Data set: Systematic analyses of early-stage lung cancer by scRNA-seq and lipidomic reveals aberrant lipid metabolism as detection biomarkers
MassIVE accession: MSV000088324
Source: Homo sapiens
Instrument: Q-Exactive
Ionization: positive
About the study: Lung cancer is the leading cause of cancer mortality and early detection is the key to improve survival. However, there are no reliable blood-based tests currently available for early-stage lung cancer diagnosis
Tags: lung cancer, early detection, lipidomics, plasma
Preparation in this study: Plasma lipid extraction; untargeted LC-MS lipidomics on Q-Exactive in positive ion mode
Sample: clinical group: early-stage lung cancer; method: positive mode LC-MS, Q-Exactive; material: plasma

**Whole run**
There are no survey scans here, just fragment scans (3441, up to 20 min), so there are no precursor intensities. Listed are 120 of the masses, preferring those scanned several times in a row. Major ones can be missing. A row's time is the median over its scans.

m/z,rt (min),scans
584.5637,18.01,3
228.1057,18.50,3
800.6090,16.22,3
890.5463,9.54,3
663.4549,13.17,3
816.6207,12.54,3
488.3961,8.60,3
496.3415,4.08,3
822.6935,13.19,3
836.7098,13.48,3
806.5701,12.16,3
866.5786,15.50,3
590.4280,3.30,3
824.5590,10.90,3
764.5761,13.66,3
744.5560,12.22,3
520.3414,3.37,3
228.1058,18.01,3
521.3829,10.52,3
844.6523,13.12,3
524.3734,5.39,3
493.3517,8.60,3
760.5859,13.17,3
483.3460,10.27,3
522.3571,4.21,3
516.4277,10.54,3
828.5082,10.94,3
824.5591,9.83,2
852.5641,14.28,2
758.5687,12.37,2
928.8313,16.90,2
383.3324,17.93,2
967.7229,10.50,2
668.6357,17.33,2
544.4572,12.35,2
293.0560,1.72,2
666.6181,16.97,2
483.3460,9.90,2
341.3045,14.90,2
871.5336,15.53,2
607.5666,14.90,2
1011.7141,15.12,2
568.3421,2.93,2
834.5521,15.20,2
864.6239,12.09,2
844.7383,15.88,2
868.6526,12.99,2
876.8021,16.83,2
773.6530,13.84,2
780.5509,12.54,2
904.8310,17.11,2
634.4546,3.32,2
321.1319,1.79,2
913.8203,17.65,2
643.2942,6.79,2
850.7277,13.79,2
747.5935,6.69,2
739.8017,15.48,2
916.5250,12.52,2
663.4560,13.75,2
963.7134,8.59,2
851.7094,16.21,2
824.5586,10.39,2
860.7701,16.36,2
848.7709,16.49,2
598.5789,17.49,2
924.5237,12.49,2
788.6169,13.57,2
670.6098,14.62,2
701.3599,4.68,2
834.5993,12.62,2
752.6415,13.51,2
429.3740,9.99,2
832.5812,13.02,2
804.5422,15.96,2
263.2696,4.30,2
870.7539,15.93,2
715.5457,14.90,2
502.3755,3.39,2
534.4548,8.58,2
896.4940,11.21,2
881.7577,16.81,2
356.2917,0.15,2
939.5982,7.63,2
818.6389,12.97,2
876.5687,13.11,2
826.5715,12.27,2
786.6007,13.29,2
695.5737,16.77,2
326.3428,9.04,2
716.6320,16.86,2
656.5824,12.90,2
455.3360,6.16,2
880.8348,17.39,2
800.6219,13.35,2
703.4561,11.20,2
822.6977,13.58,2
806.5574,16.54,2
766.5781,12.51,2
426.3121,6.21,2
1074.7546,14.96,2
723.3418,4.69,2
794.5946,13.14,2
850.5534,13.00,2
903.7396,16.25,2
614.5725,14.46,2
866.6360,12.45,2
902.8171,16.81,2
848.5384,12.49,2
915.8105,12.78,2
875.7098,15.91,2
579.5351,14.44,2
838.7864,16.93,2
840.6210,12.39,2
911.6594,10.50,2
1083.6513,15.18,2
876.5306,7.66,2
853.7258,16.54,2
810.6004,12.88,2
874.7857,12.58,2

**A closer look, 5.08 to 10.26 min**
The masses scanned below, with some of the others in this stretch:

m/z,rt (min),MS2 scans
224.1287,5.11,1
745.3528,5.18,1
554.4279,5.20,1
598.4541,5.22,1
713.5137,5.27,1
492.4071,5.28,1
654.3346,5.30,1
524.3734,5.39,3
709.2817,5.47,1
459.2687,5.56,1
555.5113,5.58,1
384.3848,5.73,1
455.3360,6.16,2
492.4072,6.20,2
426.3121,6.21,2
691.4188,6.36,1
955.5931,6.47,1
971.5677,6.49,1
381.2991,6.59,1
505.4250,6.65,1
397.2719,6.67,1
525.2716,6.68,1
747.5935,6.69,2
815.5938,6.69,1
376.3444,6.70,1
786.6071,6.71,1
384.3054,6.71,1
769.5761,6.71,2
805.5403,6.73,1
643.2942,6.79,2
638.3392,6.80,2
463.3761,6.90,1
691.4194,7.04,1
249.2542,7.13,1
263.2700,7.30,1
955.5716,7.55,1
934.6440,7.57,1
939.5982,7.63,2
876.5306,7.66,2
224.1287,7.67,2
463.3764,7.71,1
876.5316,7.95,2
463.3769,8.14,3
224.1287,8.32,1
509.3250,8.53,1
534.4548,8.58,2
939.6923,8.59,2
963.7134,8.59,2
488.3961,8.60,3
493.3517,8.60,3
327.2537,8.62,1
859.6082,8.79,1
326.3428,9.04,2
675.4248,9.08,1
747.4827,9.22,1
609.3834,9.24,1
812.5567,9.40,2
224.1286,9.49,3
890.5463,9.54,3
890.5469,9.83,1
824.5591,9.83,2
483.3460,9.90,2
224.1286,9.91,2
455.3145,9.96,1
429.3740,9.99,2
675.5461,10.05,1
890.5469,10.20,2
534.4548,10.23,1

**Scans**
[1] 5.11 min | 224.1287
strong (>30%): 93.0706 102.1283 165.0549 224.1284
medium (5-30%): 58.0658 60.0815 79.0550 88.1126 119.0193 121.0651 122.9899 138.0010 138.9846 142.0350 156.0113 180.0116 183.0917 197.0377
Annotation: Ion formula C12H18NO3+; adduct and structure open. (p = 1.00).
Peaks:
  58.0658 C3H8N+
  60.0815 C3H10N+
  79.0550 C6H7+
  88.1126 C5H14N+
  93.0706 C7H9+
  121.0651 C8H9O+
  165.0549 C9H9O3+ (loss of C3H9N)
  224.1284 precursor

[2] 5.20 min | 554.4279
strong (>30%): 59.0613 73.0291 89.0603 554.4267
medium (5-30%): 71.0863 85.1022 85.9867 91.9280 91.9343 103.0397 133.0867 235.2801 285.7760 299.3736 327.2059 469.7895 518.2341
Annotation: Low-mass fragments fit 103.0397 C4H7O3+, 89.0603 C4H9O2+, 85.1022 C6H13+, 73.0291 C3H5O2+, 71.0863 C5H11+, 59.0613 C2H7N2+. Commonly read as 89.0603 (polyethylene glycol unit), though other structures fit.

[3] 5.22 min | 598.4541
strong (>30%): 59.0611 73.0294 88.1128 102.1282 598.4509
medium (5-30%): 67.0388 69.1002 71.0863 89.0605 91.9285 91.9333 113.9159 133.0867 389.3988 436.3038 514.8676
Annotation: Low-mass fragments fit 102.1282 C6H16N+, 89.0605 C4H9O2+, 88.1128 C5H14N+, 73.0294 C3H5O2+, 71.0863 C5H11+, 59.0611 C2H7N2+. Commonly read as 89.0605 (polyethylene glycol unit), though other structures fit.

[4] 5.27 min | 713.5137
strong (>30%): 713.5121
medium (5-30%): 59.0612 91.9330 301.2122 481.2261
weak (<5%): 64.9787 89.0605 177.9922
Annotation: Low-mass fragments fit 89.0605 C4H9O2+, 59.0612 C2H7N2+. Commonly read as 89.0605 (polyethylene glycol unit), though other structures fit.

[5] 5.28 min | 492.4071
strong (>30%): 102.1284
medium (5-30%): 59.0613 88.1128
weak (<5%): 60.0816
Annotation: Ion formula probably C30H54NO4+. (p = 0.65).
Peaks:
  60.0816 C3H10N+
  88.1128 C5H14N+
  102.1284 C6H16N+

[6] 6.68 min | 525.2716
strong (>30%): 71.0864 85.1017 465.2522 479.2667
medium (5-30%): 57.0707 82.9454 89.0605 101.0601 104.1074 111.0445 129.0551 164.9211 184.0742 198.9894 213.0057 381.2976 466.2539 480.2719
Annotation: Precursor loses CH2O2 to 479.2667, C2H4O2 to 465.2522. Low-mass fragments fit 104.1074 C5H14NO+, 89.0605 C4H9O2+, 85.1017 C6H13+, 71.0864 C5H11+, 57.0707 C4H9+. Commonly read as 89.0605 (polyethylene glycol unit), though other structures fit.

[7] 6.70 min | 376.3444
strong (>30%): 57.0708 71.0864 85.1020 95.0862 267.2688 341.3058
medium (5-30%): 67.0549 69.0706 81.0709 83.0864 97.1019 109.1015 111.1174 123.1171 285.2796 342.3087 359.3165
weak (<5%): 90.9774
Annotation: [M+NH4]+ of C21H42O4. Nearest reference: MG 18:0; the fit is partial. Branching and the place of the chain on the backbone are not determined.
Peaks:
  71.0864 C5H11+
  81.0709 C6H9+
  83.0864 C6H11+
  85.1020 C6H13+
  95.0862 C7H11+
  97.1019 C7H13+
  109.1015 C8H13+
  111.1174 C8H15+
  123.1171 C9H15+
  267.2688 C18H35O+
  285.2796 C18H37O2+ (loss of C3H9NO2)
  341.3058 C21H41O3+ (loss of H2O + NH3)

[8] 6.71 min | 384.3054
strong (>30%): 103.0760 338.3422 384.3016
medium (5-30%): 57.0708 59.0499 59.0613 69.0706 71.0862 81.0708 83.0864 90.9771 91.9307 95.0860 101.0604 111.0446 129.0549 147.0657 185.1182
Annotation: Low-mass fragments fit 95.0860 C7H11+, 83.0864 C6H11+, 81.0708 C6H9+, 71.0862 C5H11+, 69.0706 C5H9+, 59.0613 C2H7N2+, 59.0499 C3H7O+, 57.0708 C4H9+.

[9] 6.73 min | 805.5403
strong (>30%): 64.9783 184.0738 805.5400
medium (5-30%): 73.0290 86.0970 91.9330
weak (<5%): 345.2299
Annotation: Low-mass fragments fit 86.0970 C5H12N+, 73.0290 C3H5O2+.

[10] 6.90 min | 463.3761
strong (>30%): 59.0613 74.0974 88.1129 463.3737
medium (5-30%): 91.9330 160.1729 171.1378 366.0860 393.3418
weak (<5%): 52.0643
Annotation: Ion formula C27H52NaO4+; adduct and structure open. Another ion of the same compound would help confirm this. Much of the strong signal is not assigned to this ion.

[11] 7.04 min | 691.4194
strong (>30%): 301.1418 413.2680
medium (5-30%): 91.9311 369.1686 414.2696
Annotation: Ion C40H60NaO8+, likely [M+Na]+ of C40H60O8; structure open. This scan alone may not settle the call. (p = 0.73).
Candidates for C40H60O8 [M+Na]+, with the chance of each:
  CCC(C)C(=O)c1c(O)c(CC=C(C)C)c(O)c(C(CCCCC(C)C)c2c(O)c(CC=C(C)C)c(O)c(C(O)C(C)CC)c2O)c1O (in silico): 13%
  none of these: 87%
Peaks:
  301.1418 C16H22NaO4+

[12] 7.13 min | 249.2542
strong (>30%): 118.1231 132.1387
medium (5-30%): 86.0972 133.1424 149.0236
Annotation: Low-mass fragments fit 132.1387 C7H18NO+, 118.1231 C6H16NO+.

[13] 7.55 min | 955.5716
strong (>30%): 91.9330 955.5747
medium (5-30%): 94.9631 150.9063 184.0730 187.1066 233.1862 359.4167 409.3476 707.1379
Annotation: Ion formula probably C56H84KO10+. Another ion of the same compound would help confirm this.

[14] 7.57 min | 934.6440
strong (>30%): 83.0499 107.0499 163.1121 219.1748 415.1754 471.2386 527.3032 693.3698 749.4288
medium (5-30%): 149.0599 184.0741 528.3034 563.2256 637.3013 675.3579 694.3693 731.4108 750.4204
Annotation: [M+NH4]+ of C56H84O10; best candidate, uncertain: CC(C)(C)c1cc(CCC(=O)OCC(CO)(COC(=O)CCc2cc(C(C)(C)C)c(O)c(C(C)(C)C)c2)COC(=O)CCc2cc(C(C)(C)C)c(O)c(C(C)(C)C)c2)cc(C(C)(C)C)c1O. (p = 0.63).
Candidates for C56H84O10 [M+NH4]+, with the chance of each:
  CC(C)(C)c1cc(CCC(=O)OCC(CO)(COC(=O)CCc2cc(C(C)(C)C)c(O)c(C(C)(C)C)c2)COC(=O)CCc2cc(C(C)(C)C)c(O)c(C(C)(C)C)c2)cc(C(C)(C)C)c1O: 63%
  none of these: 37%
Peaks:
  83.0499 C5H7O+
  107.0499 C7H7O+
  149.0599 C9H9O2+
  163.1121 C11H15O+
  219.1748 C15H23O+
  415.1754 C23H27O7+
  471.2386 C27H35O7+
  527.3032 C31H43O7+
  637.3013 C36H45O10+
  693.3698 C40H53O10+
  749.4288 C44H61O10+
  750.4204 C43H60NO10+

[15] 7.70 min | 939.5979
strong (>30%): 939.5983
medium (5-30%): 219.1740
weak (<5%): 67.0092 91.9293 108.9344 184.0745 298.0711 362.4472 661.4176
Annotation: Elutes with scan 14, and together they fit one molecule, C56H84O10, as [M+NH4]+ there and [M+Na]+ here. [M+Na]+ of C56H84O10; best candidate, uncertain: CC(C)(C)c1cc(CCC(=O)OCC(CO)(COC(=O)CCc2cc(C(C)(C)C)c(O)c(C(C)(C)C)c2)COC(=O)CCc2cc(C(C)(C)C)c(O)c(C(C)(C)C)c2)cc(C(C)(C)C)c1O. (p = 0.57).
Candidates for C56H84O10 [M+Na]+, with the chance of each:
  CC(C)(C)c1cc(CCC(=O)OCC(CO)(COC(=O)CCc2cc(C(C)(C)C)c(O)c(C(C)(C)C)c2)COC(=O)CCc2cc(C(C)(C)C)c(O)c(C(C)(C)C)c2)cc(C(C)(C)C)c1O: 57%
  none of these: 43%
Peaks:
  661.4176 C41H57O7+
  939.5983 precursor

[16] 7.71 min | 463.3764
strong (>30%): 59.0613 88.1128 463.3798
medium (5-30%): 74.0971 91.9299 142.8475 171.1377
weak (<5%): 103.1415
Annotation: Ion formula C27H52NaO4+; adduct and structure open. Another ion of the same compound would help confirm this. Much of the strong signal is not assigned to this ion.

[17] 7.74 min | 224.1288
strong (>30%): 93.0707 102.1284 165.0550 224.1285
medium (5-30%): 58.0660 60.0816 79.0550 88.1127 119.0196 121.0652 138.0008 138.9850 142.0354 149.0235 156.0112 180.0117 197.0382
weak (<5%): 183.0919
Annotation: Ion formula C12H18NO3+; adduct and structure open. (p = 1.00).
Peaks:
  58.0660 C3H8N+
  60.0816 C3H10N+
  79.0550 C6H7+
  88.1127 C5H14N+
  93.0707 C7H9+
  121.0652 C8H9O+
  165.0550 C9H9O3+ (loss of C3H9N)
  224.1285 precursor

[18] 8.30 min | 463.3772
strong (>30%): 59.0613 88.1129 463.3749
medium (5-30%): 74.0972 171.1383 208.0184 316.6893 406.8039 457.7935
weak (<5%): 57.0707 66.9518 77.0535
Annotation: Ion formula C27H52NaO4+; adduct and structure open. Another ion of the same compound would help confirm this. Much of the strong signal is not assigned to this ion.

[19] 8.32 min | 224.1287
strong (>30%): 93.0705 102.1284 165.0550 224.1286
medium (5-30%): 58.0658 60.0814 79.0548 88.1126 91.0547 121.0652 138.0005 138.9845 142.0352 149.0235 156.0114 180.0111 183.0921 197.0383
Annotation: Ion formula C12H18NO3+; adduct and structure open. (p = 1.00).
Peaks:
  58.0658 C3H8N+
  60.0814 C3H10N+
  79.0548 C6H7+
  88.1126 C5H14N+
  91.0547 C7H7+
  93.0705 C7H9+
  121.0652 C8H9O+
  165.0550 C9H9O3+ (loss of C3H9N)
  224.1286 precursor

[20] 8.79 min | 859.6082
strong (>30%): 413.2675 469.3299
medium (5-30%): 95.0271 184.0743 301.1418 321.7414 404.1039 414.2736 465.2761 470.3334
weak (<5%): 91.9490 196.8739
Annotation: Ion formula probably C52H84NaO8+. Another ion of the same compound would help confirm this. (p = 0.54).
Peaks:
  301.1418 C16H22NaO4+

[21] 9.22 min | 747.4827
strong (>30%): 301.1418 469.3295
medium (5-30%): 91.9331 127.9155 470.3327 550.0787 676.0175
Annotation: Ion C44H68NaO8+, likely [M+Na]+ of C44H68O8; structure open. (p = 0.71).
Peaks:
  301.1418 C16H22NaO4+
  469.3295 C28H46NaO4+

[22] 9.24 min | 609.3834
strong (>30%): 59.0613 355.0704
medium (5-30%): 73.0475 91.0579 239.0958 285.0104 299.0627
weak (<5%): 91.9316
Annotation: Ion formula probably C36H54N2O4P+. Another ion of the same compound would help confirm this. (p = 0.71).
Peaks:
  59.0613 C2H7N2+

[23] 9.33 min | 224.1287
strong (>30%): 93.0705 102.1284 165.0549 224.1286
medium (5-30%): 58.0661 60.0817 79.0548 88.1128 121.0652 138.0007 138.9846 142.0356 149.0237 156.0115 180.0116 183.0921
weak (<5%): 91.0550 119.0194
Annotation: Ion formula C12H18NO3+; adduct and structure open. (p = 1.00).
Peaks:
  58.0661 C3H8N+
  60.0817 C3H10N+
  79.0548 C6H7+
  88.1128 C5H14N+
  91.0550 C7H7+
  93.0705 C7H9+
  121.0652 C8H9O+
  165.0549 C9H9O3+ (loss of C3H9N)
  224.1286 precursor

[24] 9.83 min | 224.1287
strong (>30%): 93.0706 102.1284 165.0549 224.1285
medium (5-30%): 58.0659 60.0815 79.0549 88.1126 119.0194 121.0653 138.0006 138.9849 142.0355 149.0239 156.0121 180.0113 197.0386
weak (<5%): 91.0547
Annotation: Ion formula C12H18NO3+; adduct and structure open.

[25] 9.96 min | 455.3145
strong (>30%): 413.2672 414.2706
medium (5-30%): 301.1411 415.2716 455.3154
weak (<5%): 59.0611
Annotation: Ion formula probably C27H44NaO4+. (p = 0.58).
Candidates for C27H44O4 [M+Na]+, with the chance of each:
  1-O-hexadecyl 2-O-propan-2-yl benzene-1,2-dicarboxylate, CCCCCCCCCCCCCCCCOC(=O)c1ccccc1C(=O)OC(C)C: 29%
  none of these: 71%
Peaks:
  301.1411 C16H22NaO4+
  413.2672 C24H38NaO4+ (loss of C3H6)
  455.3154 precursor

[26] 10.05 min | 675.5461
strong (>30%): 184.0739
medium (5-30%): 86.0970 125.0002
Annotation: SM 32:1;O2, C37H75N2O6P, [M+H]+; sphingomyelin by its class-specific fragments. Sum composition; the individual chains are not resolved.
Peaks:
  86.0970 C5H12N+
  125.0002 C2H6O4P+
  184.0739 C5H15NO4P+

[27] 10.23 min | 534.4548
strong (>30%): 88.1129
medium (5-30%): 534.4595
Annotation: Low-mass fragments fit 88.1129 C5H14N+.

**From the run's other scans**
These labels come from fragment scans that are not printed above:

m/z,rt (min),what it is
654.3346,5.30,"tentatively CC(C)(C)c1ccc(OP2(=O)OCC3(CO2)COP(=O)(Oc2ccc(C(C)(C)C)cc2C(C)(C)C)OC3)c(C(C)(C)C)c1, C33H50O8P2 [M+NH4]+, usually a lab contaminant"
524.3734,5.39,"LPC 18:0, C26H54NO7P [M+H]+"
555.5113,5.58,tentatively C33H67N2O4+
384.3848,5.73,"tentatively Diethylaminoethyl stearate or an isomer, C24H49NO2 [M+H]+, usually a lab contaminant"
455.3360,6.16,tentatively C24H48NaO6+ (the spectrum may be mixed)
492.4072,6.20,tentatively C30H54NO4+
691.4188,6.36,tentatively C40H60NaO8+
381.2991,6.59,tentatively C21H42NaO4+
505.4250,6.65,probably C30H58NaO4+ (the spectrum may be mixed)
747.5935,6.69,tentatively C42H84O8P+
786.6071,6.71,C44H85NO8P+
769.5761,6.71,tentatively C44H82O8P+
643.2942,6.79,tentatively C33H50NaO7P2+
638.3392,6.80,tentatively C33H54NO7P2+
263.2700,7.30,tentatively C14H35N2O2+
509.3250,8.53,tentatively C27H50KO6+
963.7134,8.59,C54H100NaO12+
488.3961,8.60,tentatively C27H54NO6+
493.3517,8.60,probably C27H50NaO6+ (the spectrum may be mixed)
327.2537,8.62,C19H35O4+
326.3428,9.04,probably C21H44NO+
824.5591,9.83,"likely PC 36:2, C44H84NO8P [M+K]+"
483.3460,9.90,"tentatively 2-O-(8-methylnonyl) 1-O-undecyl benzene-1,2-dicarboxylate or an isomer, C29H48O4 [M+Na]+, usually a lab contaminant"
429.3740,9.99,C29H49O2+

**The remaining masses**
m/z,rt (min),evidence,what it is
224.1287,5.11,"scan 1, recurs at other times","C12H18NO3+ (perhaps background, or a peak's tail)"
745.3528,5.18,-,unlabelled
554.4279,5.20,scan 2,unlabelled
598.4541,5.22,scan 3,unlabelled
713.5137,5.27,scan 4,unlabelled
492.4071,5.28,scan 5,tentatively C30H54NO4+
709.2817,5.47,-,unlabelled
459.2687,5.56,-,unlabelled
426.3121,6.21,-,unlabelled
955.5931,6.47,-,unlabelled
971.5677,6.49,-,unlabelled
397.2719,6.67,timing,probably [M+K]+ of the molecule that gives 376.3444 (tentatively MG 18:0 or an isomer)
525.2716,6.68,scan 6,unlabelled
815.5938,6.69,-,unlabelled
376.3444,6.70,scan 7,"tentatively MG 18:0 or an isomer, C21H42O4 [M+NH4]+"
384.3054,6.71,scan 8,unlabelled
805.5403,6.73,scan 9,unlabelled
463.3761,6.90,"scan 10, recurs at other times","probably C27H52NaO4+ (the spectrum may be mixed) (perhaps background, or a peak's tail)"
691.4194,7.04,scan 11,probably C40H60O8 [M+Na]+
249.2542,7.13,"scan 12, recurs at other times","unlabelled (perhaps background, or a peak's tail)"
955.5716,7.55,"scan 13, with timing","probably [M+K]+ of the molecule that gives 934.6440 (C56H84O10), usually a lab contaminant"
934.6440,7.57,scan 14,"tentatively CC(C)(C)c1cc(CCC(=O)OCC(CO)(COC(=O)CCc2cc(C(C)(C)C)c(O)c(C(C)(C)C)c2)COC(=O)CCc2cc(C(C)(C)C)c(O)c(C(C)(C)C)c2)cc(C(C)(C)C)c1O, C56H84O10 [M+NH4]+, usually a lab contaminant"
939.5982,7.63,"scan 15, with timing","probably [M+Na]+ of the molecule that gives 934.6440 (C56H84O10), usually a lab contaminant"
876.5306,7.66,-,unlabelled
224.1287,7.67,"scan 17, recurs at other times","C12H18NO3+ (perhaps background, or a peak's tail)"
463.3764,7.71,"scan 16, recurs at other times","probably C27H52NaO4+ (the spectrum may be mixed) (perhaps background, or a peak's tail)"
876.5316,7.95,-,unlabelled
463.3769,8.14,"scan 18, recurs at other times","probably C27H52NaO4+ (the spectrum may be mixed) (perhaps background, or a peak's tail)"
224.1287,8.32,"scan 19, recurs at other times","C12H18NO3+ (perhaps background, or a peak's tail)"
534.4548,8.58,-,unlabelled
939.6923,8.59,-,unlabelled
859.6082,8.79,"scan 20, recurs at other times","tentatively C52H84NaO8+ (perhaps background, or a peak's tail)"
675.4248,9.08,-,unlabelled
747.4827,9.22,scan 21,probably C44H68O8 [M+Na]+
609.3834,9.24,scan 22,tentatively C36H54N2O4P+
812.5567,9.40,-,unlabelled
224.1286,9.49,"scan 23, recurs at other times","C12H18NO3+ (perhaps background, or a peak's tail)"
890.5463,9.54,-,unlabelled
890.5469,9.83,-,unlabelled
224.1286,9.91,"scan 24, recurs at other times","probably C12H18NO3+ (perhaps background, or a peak's tail)"
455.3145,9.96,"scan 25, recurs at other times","tentatively C27H44NaO4+ (perhaps background, or a peak's tail)"
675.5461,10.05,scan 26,"SM 32:1;O2, C37H75N2O6P [M+H]+"
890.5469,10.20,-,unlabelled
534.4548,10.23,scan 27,unlabelled

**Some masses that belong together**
- At 6.70 min, 2 masses probably come from one molecule, tentatively MG 18:0 or an isomer (C21H42O4): 376.3444 [M+NH4]+ and 397.2719 [M+K]+.
- At 7.57 min, 3 masses probably come from one molecule, tentatively CC(C)(C)c1cc(CCC(=O)OCC(CO)(COC(=O)CCc2cc(C(C)(C)C)c(O)c(C(C)(C)C)c2)COC(=O)CCc2cc(C(C)(C)C)c(O)c(C(C)(C)C)c2)cc(C(C)(C)C)c1O (C56H84O10), usually a lab contaminant: 934.6440 [M+NH4]+, 939.5982 [M+Na]+ and 955.5716 [M+K]+.